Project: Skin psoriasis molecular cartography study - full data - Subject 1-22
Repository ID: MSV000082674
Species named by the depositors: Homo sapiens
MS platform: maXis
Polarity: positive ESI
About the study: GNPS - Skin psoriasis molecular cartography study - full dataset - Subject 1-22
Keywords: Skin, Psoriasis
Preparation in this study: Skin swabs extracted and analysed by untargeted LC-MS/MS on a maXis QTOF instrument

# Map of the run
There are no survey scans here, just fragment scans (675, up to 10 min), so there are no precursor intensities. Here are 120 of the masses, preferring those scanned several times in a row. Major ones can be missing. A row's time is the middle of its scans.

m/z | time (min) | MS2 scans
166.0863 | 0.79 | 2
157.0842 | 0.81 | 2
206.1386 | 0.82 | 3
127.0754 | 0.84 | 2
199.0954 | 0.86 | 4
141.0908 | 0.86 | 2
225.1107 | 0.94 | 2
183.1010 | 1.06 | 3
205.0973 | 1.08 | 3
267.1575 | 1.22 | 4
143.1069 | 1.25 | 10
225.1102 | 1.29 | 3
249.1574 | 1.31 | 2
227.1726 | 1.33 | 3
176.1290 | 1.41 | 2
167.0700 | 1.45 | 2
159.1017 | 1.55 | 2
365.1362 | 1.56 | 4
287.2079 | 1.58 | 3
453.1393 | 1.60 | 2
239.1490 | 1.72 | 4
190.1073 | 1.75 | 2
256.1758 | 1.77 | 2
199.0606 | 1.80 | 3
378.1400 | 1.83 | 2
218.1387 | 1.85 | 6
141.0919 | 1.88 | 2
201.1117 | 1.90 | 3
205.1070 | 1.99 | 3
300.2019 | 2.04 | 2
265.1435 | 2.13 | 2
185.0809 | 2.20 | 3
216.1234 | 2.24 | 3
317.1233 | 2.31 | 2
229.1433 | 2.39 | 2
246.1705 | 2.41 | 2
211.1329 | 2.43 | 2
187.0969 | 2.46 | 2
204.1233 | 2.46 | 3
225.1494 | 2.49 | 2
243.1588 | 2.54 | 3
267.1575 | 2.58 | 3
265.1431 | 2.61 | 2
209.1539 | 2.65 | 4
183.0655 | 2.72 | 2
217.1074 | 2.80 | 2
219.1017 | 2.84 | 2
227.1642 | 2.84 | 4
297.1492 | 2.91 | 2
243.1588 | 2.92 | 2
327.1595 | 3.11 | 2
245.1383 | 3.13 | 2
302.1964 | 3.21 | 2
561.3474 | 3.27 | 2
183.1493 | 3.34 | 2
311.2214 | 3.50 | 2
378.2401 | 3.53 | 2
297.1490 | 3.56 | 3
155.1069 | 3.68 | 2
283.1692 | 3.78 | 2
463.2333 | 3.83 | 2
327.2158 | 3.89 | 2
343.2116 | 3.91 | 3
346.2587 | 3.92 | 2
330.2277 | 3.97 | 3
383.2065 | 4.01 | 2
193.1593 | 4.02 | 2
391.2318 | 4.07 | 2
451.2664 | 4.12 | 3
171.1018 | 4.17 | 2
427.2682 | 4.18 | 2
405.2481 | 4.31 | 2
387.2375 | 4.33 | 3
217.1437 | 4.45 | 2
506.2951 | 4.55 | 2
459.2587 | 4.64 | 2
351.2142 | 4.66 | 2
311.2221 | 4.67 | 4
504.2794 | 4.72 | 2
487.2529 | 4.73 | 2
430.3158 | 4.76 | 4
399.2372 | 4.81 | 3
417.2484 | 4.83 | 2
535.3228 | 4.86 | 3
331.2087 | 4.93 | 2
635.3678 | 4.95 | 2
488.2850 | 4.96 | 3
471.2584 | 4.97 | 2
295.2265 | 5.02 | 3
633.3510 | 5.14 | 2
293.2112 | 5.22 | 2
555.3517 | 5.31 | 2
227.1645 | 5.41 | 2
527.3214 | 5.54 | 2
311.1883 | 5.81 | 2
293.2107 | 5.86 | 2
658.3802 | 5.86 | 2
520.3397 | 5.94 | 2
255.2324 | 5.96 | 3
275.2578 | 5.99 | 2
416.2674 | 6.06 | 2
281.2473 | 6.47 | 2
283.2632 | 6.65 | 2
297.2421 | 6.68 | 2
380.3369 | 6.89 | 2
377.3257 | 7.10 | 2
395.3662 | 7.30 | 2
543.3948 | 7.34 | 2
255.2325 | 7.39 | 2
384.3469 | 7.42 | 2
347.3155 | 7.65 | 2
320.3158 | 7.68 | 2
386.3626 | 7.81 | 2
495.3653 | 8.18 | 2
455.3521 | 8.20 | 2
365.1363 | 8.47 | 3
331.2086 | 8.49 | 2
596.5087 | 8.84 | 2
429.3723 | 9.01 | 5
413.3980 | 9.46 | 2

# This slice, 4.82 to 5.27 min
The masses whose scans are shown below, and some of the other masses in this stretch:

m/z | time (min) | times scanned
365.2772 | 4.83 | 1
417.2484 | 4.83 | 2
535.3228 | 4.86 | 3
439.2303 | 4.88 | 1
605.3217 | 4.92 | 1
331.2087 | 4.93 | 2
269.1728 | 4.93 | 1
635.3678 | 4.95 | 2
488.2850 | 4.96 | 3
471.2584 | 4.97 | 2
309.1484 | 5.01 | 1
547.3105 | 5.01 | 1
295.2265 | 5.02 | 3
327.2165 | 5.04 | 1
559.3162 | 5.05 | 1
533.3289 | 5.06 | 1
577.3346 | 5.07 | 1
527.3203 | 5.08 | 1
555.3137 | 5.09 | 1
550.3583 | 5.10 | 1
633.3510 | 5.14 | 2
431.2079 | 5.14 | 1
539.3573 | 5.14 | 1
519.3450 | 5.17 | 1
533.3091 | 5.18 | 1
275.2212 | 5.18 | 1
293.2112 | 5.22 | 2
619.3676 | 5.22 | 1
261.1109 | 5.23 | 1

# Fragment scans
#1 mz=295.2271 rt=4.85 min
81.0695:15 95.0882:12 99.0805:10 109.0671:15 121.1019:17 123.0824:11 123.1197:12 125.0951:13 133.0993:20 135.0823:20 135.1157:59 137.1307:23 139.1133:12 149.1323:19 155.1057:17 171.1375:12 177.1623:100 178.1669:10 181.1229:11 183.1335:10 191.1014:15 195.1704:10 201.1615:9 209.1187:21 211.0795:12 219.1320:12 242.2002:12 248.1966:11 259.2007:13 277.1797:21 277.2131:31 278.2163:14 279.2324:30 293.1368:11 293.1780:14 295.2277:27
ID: Fragments: 209.1187 C12H17O3+, 149.1323 C11H17+. Composition C18H31O3+; not identified further.

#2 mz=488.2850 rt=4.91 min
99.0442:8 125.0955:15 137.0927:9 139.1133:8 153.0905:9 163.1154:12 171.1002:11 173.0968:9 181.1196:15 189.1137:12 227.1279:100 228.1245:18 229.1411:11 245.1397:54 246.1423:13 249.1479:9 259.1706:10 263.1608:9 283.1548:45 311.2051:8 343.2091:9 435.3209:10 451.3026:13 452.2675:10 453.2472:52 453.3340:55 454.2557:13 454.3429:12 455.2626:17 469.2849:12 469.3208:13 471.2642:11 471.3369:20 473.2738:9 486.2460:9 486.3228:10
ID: Precursor loses H2O + NH3 to 453.2472, 2 H2O to 452.2675. Small ions: 139.1133 C9H15O+.

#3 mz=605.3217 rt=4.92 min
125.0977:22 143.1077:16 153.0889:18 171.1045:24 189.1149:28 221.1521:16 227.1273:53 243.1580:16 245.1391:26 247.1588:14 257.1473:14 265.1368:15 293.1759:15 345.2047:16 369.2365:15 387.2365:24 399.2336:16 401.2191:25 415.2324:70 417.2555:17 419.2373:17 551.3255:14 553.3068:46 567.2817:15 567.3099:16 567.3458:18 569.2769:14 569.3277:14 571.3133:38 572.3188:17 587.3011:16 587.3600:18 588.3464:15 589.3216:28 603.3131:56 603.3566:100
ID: Small ions: 143.1077 C8H15O2+.

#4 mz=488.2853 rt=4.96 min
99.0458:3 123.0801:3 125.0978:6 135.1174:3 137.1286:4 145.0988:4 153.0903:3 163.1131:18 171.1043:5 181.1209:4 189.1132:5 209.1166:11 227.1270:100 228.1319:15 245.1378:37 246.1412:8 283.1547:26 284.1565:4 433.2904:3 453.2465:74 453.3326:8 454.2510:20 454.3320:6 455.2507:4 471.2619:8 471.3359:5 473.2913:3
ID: Fragment formulas: 453.2465 C24H37O8+, 245.1378 C12H21O5+, 227.1270 C12H19O4+. Tentative composition C24H42NO9+. (p = 0.65)

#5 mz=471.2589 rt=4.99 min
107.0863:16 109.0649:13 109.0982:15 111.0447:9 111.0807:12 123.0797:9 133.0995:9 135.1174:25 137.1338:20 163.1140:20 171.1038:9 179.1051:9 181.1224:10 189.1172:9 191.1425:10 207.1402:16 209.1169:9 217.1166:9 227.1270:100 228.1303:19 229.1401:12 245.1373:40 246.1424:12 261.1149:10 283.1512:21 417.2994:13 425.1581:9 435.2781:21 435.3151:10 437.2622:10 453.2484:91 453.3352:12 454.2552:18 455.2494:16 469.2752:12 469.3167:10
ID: Precursor loses H2O to 453.2484. Peaks explained: 453.2484 C24H37O8+, 227.1270 C12H19O4+. Tentative composition C24H39O9+. (p = 0.61)

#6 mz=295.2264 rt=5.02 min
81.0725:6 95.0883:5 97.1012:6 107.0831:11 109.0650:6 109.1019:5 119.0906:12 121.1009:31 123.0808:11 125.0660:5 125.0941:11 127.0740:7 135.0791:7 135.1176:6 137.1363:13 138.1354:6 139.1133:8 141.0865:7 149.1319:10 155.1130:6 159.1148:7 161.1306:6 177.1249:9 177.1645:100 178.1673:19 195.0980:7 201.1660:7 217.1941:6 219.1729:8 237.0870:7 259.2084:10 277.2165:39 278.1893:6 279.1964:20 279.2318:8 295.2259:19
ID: Composition C18H31O3+; not identified further. (p = 0.99)

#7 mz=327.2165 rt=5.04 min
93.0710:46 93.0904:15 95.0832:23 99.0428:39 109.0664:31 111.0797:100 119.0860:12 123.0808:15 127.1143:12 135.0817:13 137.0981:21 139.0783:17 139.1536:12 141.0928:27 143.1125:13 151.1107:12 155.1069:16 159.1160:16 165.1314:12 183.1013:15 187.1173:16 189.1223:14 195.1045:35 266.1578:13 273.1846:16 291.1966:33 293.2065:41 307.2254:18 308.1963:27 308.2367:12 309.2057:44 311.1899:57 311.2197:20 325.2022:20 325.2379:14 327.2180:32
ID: Precursor loses H2O to 309.2057, 2 H2O to 291.1966, 3 H2O to 273.1846. Tentative composition C18H31O5+. This scan alone may not settle the call.

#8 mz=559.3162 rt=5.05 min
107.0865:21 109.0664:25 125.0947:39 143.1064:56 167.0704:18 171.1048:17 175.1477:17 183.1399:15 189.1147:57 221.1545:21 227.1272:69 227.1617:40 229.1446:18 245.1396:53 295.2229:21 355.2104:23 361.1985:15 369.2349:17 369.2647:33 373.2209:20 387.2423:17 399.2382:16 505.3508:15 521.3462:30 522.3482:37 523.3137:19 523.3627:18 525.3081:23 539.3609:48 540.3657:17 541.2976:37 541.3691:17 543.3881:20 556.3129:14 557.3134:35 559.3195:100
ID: Small ions: 107.0865 C8H11+.

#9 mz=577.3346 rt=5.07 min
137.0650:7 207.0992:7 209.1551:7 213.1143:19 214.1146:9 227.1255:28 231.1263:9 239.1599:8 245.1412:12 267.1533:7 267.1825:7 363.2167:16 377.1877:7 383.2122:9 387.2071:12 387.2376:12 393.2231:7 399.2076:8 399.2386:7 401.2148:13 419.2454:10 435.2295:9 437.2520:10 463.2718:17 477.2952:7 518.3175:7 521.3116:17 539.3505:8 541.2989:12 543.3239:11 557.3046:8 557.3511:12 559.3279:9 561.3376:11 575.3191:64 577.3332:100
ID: Precursor loses H2O to 559.3279.

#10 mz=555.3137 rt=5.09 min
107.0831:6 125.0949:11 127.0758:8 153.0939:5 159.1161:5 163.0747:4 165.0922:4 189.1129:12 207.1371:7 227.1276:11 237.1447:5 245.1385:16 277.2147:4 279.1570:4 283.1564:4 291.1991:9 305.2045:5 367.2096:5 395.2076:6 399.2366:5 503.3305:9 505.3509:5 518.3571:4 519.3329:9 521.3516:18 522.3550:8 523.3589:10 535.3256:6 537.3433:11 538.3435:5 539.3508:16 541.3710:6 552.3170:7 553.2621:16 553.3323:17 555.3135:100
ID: Tentative composition C27H48NaO10+. This ion alone may not settle the call.

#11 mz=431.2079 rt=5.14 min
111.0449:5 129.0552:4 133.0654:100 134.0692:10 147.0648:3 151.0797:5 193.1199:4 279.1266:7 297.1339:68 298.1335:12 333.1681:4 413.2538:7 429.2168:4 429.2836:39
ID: Tentative composition C24H31O7+. This scan alone may not settle the call. (p = 0.85)

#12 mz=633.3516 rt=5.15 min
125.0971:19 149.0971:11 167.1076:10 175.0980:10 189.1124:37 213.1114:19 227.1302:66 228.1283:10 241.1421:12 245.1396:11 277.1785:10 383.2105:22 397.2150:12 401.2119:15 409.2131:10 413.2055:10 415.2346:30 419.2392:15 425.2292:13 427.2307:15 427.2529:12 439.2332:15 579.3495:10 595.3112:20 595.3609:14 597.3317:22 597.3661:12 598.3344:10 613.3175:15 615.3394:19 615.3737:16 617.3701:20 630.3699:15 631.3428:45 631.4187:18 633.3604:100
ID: Precursor loses 2 H2O to 597.3317. Small ions: 149.0971 C10H13O+, 125.0971 C8H13O+.

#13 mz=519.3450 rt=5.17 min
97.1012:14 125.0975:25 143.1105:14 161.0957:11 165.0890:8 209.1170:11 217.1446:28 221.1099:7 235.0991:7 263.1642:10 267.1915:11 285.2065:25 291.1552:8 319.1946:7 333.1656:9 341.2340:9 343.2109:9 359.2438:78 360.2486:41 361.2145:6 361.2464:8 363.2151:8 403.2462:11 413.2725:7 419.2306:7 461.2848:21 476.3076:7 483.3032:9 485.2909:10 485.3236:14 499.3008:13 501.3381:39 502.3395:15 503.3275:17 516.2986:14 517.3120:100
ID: Precursor loses H2O to 501.3381. Small ions: 125.0975 C8H13O+, 97.1012 C7H13+.

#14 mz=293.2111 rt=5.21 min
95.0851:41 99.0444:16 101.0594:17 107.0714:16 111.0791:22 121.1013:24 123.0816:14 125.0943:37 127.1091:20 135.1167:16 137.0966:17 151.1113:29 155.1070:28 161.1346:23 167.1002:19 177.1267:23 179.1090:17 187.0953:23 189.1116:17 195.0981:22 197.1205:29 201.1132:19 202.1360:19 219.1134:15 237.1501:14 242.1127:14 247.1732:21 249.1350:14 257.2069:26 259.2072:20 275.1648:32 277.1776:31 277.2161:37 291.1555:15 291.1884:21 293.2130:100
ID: Precursor loses C4H8 to 237.1501. Assigned product ions: 155.1070 C9H15O2+, 151.1113 C10H15O+, 121.1013 C9H13+, 95.0851 C7H11+. Composition C18H29O3+; not identified further.

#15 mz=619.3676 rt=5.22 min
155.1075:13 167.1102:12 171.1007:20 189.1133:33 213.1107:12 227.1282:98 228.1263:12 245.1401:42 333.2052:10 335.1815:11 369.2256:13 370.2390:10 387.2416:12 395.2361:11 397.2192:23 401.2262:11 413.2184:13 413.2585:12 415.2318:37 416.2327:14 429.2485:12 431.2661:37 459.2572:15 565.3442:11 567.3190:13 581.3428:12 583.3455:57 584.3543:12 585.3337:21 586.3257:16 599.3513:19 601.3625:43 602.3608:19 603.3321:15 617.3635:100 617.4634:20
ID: Precursor loses H2O to 601.3625, 2 H2O to 583.3455.

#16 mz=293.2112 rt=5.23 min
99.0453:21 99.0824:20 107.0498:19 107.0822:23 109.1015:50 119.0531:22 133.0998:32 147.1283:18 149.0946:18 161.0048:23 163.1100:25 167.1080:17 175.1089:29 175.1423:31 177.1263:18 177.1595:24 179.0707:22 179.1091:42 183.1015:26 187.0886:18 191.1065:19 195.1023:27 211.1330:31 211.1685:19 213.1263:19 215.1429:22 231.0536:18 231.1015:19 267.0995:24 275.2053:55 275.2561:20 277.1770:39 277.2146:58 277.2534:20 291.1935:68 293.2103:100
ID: Fragment formulas: 211.1330 C12H19O3+, 195.1023 C11H15O3+, 183.1015 C10H15O3+, 109.1015 C8H13+. Composition C18H29O3+; not identified further.

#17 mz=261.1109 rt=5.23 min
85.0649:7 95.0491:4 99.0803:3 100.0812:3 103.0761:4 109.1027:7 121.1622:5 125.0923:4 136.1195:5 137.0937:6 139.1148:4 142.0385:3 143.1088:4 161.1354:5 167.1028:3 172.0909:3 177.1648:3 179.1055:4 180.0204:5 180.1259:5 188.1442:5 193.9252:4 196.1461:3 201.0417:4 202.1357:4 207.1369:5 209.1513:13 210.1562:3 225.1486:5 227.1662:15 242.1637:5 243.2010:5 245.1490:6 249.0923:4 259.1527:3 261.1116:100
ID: Tentative composition C13H18NaO4+. This ion alone may not settle the call.

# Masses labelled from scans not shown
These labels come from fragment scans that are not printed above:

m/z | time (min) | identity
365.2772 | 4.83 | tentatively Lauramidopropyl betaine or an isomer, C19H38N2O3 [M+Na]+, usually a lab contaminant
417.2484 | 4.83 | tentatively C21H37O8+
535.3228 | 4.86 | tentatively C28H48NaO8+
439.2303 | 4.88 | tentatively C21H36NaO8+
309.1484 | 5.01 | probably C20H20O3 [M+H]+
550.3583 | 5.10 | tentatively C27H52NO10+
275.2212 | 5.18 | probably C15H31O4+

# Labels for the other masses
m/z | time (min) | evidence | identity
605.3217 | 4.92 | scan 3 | not assigned
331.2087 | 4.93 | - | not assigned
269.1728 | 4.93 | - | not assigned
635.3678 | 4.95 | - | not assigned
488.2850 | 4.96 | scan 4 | tentatively C24H42NO9+
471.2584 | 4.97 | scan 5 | tentatively C24H39O9+
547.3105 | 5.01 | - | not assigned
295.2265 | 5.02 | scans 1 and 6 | probably C18H31O3+
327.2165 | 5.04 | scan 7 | tentatively C18H31O5+
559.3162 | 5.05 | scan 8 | not assigned
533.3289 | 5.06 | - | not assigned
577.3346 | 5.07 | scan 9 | not assigned
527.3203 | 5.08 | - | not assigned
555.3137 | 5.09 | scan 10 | tentatively C27H48NaO10+
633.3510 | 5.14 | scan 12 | not assigned
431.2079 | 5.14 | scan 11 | tentatively C24H31O7+
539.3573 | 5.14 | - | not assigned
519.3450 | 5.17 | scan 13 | not assigned
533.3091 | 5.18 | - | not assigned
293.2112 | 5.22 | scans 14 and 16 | probably C18H29O3+
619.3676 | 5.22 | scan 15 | not assigned
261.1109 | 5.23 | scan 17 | tentatively C13H18NaO4+